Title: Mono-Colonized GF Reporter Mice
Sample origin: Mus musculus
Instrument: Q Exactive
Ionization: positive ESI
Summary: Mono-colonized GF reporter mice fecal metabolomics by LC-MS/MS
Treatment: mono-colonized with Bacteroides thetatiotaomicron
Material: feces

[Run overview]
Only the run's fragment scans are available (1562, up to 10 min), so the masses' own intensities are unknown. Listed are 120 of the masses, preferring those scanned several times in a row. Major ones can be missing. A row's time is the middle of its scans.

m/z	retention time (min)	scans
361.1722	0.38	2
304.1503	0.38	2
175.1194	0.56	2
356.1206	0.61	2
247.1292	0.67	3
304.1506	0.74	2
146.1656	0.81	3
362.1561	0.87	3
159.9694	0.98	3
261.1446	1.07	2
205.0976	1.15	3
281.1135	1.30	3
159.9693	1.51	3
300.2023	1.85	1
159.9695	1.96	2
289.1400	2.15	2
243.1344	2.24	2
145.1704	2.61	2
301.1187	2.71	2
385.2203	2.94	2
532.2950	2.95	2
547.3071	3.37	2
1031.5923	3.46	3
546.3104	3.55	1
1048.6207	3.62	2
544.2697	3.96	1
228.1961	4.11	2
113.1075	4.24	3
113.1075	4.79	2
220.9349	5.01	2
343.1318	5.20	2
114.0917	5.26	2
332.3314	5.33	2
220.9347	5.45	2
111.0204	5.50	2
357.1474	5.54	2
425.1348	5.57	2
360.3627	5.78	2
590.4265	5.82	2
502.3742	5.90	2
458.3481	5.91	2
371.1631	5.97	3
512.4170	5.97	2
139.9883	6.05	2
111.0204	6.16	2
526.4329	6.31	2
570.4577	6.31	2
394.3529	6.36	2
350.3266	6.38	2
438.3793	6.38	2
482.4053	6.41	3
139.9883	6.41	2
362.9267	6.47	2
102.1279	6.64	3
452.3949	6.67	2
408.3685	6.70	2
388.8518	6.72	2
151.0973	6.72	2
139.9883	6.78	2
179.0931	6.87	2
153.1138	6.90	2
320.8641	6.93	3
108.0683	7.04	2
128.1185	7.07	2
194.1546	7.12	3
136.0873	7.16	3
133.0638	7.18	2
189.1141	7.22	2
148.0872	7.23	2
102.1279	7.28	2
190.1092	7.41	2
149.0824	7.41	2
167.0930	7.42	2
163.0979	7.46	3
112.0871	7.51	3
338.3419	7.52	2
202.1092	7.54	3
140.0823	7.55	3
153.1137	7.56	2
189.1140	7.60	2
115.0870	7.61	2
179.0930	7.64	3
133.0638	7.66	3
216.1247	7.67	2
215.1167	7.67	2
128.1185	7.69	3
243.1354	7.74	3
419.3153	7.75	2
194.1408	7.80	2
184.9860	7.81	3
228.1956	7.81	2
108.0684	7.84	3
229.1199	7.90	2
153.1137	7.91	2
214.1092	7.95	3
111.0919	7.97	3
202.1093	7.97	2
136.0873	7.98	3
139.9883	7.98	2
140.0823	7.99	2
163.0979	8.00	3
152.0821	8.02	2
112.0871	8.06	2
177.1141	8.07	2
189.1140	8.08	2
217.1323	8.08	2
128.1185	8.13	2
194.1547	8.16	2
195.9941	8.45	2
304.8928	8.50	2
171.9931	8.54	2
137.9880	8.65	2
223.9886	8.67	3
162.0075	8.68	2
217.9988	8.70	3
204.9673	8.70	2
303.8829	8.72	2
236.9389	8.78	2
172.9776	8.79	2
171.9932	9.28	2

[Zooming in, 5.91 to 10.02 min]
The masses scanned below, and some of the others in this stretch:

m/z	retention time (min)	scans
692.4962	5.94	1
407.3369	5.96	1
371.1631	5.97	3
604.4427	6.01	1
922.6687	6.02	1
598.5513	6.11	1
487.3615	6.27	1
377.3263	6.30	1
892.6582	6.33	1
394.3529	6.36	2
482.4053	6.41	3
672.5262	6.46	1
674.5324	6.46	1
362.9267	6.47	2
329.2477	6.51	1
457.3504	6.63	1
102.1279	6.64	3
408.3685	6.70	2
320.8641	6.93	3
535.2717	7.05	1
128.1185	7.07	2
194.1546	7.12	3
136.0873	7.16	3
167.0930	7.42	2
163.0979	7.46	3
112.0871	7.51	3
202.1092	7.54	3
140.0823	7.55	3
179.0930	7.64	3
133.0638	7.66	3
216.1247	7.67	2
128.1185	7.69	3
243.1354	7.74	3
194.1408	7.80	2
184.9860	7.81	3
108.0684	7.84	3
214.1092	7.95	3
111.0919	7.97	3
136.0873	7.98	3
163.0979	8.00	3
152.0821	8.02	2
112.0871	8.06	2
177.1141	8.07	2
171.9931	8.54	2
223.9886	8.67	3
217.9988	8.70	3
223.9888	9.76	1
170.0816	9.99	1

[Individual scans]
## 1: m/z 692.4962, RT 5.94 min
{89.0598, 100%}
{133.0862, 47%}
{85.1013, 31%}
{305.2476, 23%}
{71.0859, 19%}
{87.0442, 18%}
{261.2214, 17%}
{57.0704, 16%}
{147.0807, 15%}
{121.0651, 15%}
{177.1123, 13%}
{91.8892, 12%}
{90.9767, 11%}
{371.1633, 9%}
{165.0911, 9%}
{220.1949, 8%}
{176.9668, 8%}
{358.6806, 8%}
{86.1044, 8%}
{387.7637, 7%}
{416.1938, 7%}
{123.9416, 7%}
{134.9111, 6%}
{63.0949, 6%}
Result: Ion C36H70NO11+, likely [M+NH4]+ of C36H66O11; structure open. Confidence 0.92. Class: Phenol ethers.
Possible structures for C36H66O11 [M+NH4]+ (probability): CCCCCCCCCCc1ccc(OCCOCCOCCOCCOCCOCCOCCOCCOCCOCCO)cc1 (in silico) 11% | CCCCCCCCCCc1ccccc1OCCOCCOCCOCCOCCOCCOCCOCCOCCOCCO 7% | not listed 82%
Peak formulas, by exact mass: m/z 305.2476 C20H33O2+ | m/z 261.2214 C18H29O+ | m/z 177.1123 C8H17O4+ | m/z 176.9668 C4HO8+ | m/z 165.0911 C10H13O2+ | m/z 147.0807 C10H11O+ | m/z 133.0862 C6H13O3+ | m/z 121.0651 C8H9O+ | m/z 89.0598 C4H9O2+ | m/z 87.0442 C4H7O2+ | m/z 85.1013 C6H13+ | m/z 71.0859 C5H11+ | m/z 57.0704 C4H9+

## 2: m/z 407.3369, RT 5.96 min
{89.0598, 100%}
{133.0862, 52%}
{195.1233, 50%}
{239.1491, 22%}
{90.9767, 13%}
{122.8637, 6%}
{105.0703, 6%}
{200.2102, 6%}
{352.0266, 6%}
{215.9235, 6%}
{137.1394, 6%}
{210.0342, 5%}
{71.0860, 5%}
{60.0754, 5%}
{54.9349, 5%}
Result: [M+H]+ of C22H46O6; probably Laureth-5, CCCCCCCCCCCCOCCOCCOCCOCCOCCO or a near isomer. Confidence 0.70. Class: Organooxygen compounds.
Peak formulas, by exact mass: m/z 239.1491 C10H23O6+ | m/z 195.1233 C8H19O5+ | m/z 105.0703 C8H9+ | m/z 71.0860 C5H11+

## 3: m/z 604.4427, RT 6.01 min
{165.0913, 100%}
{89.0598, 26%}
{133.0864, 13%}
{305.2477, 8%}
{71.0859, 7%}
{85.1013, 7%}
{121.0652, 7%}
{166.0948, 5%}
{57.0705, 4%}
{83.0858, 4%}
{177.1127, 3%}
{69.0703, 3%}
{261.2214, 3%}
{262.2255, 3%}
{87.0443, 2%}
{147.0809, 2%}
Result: Ion formula probably C32H62NO9+. Confidence 0.55.
Peak formulas, by exact mass: m/z 305.2477 C20H33O2+ | m/z 165.0913 C10H13O2+ | m/z 121.0652 C8H9O+ | m/z 85.1013 C6H13+ | m/z 71.0859 C5H11+ | m/z 57.0705 C4H9+

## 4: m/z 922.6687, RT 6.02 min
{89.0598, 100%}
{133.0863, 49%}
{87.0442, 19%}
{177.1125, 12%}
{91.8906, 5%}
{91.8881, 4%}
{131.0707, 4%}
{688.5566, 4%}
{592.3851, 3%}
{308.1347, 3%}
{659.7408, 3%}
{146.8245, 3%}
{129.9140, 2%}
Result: Ion C45H96NO17+, likely [M+NH4]+ of C45H92O17; structure open. Confidence 0.85. Class: Organooxygen compounds.
Possible structures for C45H92O17 [M+NH4]+ (probability): CCCCCCCCCCCCCOCCOCCOCCOCCOCCOCCOCCOCCOCCOCCOCCOCCOCCOCCOCCOCCO 41% | CC(C)CCCCCCCCCCOCCOCCOCCOCCOCCOCCOCCOCCOCCOCCOCCOCCOCCOCCOCCOCCO 3% | not listed 56%
Peak formulas, by exact mass: m/z 177.1125 C8H17O4+ | m/z 133.0863 C6H13O3+ | m/z 131.0707 C6H11O3+ | m/z 89.0598 C4H9O2+ | m/z 87.0442 C4H7O2+

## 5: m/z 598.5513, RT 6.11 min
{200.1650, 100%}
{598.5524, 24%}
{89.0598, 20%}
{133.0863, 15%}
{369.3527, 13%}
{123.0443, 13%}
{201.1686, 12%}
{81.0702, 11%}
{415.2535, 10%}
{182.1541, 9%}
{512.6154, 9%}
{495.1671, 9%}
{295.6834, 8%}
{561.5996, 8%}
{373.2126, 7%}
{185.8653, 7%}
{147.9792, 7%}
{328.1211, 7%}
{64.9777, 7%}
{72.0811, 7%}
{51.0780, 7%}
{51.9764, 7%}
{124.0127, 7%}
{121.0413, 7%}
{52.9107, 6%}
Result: By mass alone: 133.0863 C6H13O3+, 123.0443 C7H7O2+, 89.0598 C4H9O2+, 81.0702 C6H9+, 72.0811 C4H10N+. Formula: undetermined. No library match.

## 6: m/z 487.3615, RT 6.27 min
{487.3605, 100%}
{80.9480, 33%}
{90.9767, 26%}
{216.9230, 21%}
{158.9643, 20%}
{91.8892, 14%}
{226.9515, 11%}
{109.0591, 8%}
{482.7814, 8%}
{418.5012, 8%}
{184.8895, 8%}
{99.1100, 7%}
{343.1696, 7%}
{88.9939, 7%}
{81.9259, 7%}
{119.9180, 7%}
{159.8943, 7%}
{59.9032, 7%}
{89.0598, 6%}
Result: Composition C25H52NaO7+; not identified further. Another ion of the same compound would help confirm this. Some main peaks are unassigned, so the spectrum may be mixed.

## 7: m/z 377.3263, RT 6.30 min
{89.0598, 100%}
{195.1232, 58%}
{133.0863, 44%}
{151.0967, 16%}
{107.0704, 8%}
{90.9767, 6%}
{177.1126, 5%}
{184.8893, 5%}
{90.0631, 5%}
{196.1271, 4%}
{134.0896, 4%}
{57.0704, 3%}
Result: Ion C21H45O5+, likely [M+H]+ of C21H44O5; structure open. Confidence 0.99. Class: Organooxygen compounds.
Possible structures for C21H44O5 [M+H]+ (probability): 2-[2-[2-(2-tridecoxyethoxy)ethoxy]ethoxy]ethanol, CCCCCCCCCCCCCOCCOCCOCCOCCO 46% | 2-[2-[2-[2-(11-methyldodecoxy)ethoxy]ethoxy]ethoxy]ethanol, CC(C)CCCCCCCCCCOCCOCCOCCOCCO 3% | not listed 51%
Peak formulas, by exact mass: m/z 195.1232 C8H19O5+ | m/z 151.0967 C6H15O4+ | m/z 107.0704 C4H11O3+

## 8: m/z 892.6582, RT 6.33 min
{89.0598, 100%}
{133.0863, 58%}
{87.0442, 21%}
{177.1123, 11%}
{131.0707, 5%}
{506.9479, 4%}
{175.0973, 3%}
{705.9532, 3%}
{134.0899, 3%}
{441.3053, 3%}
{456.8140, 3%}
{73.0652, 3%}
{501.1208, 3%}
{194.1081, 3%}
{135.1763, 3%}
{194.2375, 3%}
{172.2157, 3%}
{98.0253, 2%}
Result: [M+NH4]+ of C44H90O16; a weak lead is CCCCCCCCCCCCCCOCCOCCOCCOCCOCCOCCOCCOCCOCCOCCOCCOCCOCCOCCOCCO or something close to it. Confidence 0.51.
Possible structures for C44H90O16 [M+NH4]+ (probability): CCCCCCCCCCCCCCOCCOCCOCCOCCOCCOCCOCCOCCOCCOCCOCCOCCOCCOCCOCCO 33% | not listed 67%
Peak formulas, by exact mass: m/z 177.1123 C8H17O4+ | m/z 133.0863 C6H13O3+ | m/z 131.0707 C6H11O3+ | m/z 89.0598 C4H9O2+ | m/z 87.0442 C4H7O2+

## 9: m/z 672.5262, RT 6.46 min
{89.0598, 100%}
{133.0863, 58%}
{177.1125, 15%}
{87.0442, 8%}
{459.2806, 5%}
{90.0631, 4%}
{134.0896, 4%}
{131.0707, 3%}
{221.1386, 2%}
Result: Ion C34H74NO11+, likely [M+NH4]+ of C34H70O11; structure open. Confidence 0.92. Class: Organooxygen compounds.
Possible structures for C34H70O11 [M+NH4]+ (probability): CCCCCCCCCCCCCCOCCOCCOCCOCCOCCOCCOCCOCCOCCOCCO 28% | CCCCCCCCCCCCC(C)OCCOCCOCCOCCOCCOCCOCCOCCOCCOCCO (in silico) 5% | not listed 67%
Peak formulas, by exact mass: m/z 459.2806 C20H43O11+ | m/z 177.1125 C8H17O4+ | m/z 133.0863 C6H13O3+ | m/z 89.0598 C4H9O2+ | m/z 87.0442 C4H7O2+

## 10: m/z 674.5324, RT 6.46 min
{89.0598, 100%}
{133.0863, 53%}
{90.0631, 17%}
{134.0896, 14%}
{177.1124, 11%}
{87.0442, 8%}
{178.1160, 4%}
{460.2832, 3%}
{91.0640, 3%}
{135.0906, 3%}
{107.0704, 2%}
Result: By mass alone: 133.0863 C6H13O3+, 89.0598 C4H9O2+, 87.0442 C4H7O2+. Formula: undetermined. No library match.

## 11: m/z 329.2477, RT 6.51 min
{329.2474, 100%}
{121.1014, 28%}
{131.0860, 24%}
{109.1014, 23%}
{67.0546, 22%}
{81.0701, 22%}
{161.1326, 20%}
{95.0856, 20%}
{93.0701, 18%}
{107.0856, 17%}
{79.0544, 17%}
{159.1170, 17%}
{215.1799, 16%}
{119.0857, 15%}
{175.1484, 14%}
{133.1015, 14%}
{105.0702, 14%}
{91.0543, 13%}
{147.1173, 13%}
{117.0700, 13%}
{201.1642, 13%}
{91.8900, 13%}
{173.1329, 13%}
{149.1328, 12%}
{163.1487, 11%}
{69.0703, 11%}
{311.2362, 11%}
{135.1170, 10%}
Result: Composition C22H33O2+; not identified further. Confidence 1.00.
Peak formulas, by exact mass: m/z 329.2474 C22H33O2+ precursor | m/z 215.1799 C16H23+ | m/z 201.1642 C15H21+ | m/z 175.1484 C13H19+ | m/z 173.1329 C13H17+ | m/z 163.1487 C12H19+ | m/z 161.1326 C12H17+ | m/z 159.1170 C12H15+ | m/z 149.1328 C11H17+ | m/z 147.1173 C11H15+ | m/z 135.1170 C10H15+ | m/z 133.1015 C10H13+ | m/z 131.0860 C10H11+ | m/z 121.1014 C9H13+ | m/z 119.0857 C9H11+ | m/z 117.0700 C9H9+ | m/z 109.1014 C8H13+ | m/z 107.0856 C8H11+ | m/z 105.0702 C8H9+ | m/z 95.0856 C7H11+ | m/z 93.0701 C7H9+ | m/z 91.0543 C7H7+ | m/z 81.0701 C6H9+ | m/z 79.0544 C6H7+ | m/z 69.0703 C5H9+ | m/z 67.0546 C5H7+

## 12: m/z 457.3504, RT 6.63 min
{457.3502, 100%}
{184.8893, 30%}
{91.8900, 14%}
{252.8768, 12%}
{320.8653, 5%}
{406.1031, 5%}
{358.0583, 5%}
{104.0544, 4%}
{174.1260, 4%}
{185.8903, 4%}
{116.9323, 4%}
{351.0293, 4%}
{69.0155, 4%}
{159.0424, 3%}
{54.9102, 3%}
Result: Composition C24H50NaO6+; not identified further. Another ion of the same compound would help confirm this.

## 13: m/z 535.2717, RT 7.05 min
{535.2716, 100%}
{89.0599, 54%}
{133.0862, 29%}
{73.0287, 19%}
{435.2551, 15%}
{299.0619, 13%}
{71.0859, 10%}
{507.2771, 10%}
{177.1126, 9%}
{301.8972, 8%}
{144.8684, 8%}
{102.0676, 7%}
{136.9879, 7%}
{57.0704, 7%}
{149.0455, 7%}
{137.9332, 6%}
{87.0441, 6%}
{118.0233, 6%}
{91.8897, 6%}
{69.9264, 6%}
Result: Neutral losses: CO to 507.2771. By mass alone: 133.0862 C6H13O3+, 89.0599 C4H9O2+, 87.0441 C4H7O2+, 73.0287 C3H5O2+, 71.0859 C5H11+, 57.0704 C4H9+. Formula: undetermined. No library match.

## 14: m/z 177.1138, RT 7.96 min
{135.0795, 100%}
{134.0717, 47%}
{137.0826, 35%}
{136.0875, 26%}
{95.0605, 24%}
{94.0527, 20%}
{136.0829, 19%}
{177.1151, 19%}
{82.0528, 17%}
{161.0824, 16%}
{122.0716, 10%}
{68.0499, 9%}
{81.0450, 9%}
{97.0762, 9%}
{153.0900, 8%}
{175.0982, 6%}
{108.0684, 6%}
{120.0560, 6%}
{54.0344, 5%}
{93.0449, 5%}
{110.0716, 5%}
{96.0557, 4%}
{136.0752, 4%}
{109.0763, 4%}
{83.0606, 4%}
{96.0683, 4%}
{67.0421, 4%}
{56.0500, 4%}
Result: Composition C9H13N4+; not identified further. Another ion of the same compound would help confirm this. Confidence 0.92.
Peak formulas, by exact mass: m/z 177.1151 C9H13N4+ precursor | m/z 161.0824 C8H9N4+ loss of CH4 | m/z 137.0826 C6H9N4+ loss of C3H4 | m/z 136.0875 C7H10N3+ loss of C2H3N | m/z 135.0795 C7H9N3+• | m/z 134.0717 C7H8N3+ loss of C2H5N | m/z 122.0716 C6H8N3+ loss of C3H5N | m/z 120.0560 C6H6N3+ loss of C3H7N | m/z 110.0716 C5H8N3+ loss of C4H5N | m/z 109.0763 C6H9N2+ loss of C3H4N2 | m/z 97.0762 C5H9N2+ loss of C4H4N2 | m/z 95.0605 C5H7N2+ loss of C4H6N2 | m/z 94.0527 C5H6N2+• | m/z 93.0449 C5H5N2+ loss of C4H8N2 | m/z 83.0606 C4H7N2+ loss of C5H6N2 | m/z 81.0450 C4H5N2+ loss of C5H8N2 | m/z 68.0499 C4H6N+ | m/z 54.0344 C3H4N+

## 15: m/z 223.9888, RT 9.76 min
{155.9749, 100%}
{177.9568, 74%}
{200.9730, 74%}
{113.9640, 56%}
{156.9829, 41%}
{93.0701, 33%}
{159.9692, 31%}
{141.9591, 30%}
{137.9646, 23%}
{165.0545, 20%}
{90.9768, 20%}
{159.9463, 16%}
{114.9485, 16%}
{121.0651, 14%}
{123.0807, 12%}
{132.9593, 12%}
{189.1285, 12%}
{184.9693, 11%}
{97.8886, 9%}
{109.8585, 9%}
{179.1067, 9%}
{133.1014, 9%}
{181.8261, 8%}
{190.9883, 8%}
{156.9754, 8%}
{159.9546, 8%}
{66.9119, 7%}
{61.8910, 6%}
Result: Reads as inorganic or metal-containing ion. Confidence 0.80.

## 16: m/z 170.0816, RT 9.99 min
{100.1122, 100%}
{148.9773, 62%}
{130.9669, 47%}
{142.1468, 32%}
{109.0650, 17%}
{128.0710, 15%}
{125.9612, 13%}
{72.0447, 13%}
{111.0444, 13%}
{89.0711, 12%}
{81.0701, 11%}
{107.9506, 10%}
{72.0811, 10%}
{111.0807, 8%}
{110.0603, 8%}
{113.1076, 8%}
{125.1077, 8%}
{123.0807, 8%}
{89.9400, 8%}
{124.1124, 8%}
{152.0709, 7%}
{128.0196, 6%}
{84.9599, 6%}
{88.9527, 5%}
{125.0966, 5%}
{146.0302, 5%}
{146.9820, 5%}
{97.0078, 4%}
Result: Ion formula probably C8H12NO3+. This spectrum alone may not be enough to confirm it. Some main peaks are unassigned, so the spectrum may be mixed.

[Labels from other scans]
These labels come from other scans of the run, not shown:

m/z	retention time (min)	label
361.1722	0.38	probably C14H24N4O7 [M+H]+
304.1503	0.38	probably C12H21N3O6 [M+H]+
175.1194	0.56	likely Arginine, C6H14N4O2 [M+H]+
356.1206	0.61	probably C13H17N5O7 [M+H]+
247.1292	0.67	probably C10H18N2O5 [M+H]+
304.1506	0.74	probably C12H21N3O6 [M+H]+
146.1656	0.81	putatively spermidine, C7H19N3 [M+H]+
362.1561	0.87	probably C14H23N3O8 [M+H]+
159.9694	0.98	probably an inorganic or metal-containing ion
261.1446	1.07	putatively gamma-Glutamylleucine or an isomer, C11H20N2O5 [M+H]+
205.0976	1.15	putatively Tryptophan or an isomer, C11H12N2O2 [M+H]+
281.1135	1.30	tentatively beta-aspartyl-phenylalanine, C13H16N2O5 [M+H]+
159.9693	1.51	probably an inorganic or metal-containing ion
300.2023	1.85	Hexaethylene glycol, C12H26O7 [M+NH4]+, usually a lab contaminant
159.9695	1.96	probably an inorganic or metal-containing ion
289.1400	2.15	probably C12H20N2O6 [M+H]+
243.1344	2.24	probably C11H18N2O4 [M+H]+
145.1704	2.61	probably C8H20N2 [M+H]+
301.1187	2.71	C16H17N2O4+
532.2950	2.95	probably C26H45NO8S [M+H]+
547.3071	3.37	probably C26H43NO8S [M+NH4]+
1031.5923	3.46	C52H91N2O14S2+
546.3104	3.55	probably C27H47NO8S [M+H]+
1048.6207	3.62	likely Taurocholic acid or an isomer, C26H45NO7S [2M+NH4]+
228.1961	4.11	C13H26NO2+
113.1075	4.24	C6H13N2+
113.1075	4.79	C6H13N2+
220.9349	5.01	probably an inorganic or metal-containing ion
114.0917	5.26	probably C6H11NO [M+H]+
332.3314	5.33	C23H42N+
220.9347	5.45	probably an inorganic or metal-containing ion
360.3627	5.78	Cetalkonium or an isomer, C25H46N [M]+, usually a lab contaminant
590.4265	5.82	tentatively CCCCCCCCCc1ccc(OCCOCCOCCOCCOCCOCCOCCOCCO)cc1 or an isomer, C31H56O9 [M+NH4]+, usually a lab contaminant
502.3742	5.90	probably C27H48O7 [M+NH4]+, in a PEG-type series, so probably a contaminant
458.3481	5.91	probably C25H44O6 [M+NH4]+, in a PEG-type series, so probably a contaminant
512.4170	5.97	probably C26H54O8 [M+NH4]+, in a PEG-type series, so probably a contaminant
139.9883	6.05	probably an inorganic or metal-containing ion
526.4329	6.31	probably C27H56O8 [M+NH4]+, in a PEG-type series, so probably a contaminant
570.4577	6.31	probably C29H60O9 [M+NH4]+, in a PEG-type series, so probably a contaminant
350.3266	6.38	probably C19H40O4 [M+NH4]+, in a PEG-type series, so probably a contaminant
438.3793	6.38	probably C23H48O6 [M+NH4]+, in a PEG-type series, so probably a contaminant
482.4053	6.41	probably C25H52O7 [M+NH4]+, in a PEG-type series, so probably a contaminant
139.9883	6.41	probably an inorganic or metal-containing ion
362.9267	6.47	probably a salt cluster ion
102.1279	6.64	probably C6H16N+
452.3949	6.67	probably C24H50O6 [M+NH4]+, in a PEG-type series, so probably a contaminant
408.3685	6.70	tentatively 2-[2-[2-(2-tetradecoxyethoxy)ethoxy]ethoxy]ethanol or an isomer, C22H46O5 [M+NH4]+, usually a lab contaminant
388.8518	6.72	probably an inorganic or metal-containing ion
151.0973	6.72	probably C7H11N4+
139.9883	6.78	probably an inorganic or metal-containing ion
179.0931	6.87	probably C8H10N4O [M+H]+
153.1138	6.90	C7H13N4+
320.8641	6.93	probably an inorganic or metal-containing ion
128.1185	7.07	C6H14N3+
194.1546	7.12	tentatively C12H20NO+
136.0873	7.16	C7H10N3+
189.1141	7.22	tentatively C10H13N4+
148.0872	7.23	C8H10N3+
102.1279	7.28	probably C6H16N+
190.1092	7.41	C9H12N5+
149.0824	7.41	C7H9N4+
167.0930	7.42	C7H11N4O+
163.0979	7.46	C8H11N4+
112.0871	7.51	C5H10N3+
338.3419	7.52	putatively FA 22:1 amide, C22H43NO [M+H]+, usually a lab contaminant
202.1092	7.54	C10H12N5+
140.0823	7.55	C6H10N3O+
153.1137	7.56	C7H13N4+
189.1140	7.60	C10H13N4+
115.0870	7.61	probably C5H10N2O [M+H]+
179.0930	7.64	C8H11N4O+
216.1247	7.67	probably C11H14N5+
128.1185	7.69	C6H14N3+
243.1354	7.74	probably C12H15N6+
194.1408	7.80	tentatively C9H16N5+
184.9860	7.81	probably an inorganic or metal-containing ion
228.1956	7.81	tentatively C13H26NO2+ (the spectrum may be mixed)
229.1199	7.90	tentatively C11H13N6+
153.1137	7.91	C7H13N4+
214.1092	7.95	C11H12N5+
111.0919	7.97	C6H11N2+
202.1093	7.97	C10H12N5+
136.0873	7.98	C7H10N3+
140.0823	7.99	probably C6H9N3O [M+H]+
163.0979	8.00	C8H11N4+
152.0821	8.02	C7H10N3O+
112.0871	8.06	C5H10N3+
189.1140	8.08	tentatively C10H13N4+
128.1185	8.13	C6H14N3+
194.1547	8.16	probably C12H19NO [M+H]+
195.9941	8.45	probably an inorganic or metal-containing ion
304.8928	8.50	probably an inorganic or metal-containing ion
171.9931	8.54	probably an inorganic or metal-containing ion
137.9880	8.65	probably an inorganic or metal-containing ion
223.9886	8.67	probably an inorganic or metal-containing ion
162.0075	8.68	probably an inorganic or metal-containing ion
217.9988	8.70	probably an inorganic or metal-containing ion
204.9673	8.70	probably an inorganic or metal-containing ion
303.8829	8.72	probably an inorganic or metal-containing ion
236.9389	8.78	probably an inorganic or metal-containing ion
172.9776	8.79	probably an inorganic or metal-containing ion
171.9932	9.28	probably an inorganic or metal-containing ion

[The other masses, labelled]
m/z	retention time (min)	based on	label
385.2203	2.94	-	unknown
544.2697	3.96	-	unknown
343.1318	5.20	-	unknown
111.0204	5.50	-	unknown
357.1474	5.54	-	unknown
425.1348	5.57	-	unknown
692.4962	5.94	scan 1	probably C36H66O11 [M+NH4]+
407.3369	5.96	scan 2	likely Laureth-5 or an isomer, C22H46O6 [M+H]+, usually a lab contaminant
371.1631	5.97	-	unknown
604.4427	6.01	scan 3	tentatively C32H62NO9+
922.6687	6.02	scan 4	probably C45H92O17 [M+NH4]+
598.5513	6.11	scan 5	unknown
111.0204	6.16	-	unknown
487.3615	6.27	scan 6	probably C25H52NaO7+ (the spectrum may be mixed)
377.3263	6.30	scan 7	probably C21H44O5 [M+H]+
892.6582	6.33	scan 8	tentatively CCCCCCCCCCCCCCOCCOCCOCCOCCOCCOCCOCCOCCOCCOCCOCCOCCOCCOCCOCCO or an isomer, C44H90O16 [M+NH4]+, usually a lab contaminant
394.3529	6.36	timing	probably [M+NH4]+ of the molecule that gives 377.3263 (C21H44O5)
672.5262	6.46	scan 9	probably C34H70O11 [M+NH4]+, in a PEG-type series, so probably a contaminant
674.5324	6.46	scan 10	unknown
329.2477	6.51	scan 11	C22H33O2+
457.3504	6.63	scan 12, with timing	probably [M+Na]+ of the molecule that gives 452.3949 (C24H50O6), in a PEG-type series, so probably a contaminant
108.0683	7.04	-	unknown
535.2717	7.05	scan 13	unknown
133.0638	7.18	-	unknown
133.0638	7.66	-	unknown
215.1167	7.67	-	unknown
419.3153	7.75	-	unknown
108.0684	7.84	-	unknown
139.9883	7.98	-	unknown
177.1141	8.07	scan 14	probably C9H13N4+
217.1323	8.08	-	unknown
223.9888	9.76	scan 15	probably an inorganic or metal-containing ion
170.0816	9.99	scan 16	tentatively C8H12NO3+ (the spectrum may be mixed)

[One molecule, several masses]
- At 6.30 min, 2 masses probably come from one molecule, C21H44O5: 377.3263 [M+H]+ and 394.3529 [M+NH4]+.
- At 6.67 min, 2 masses probably come from one molecule, C24H50O6, in a PEG-type series, so probably a contaminant: 452.3949 [M+NH4]+ and 457.3504 [M+Na]+.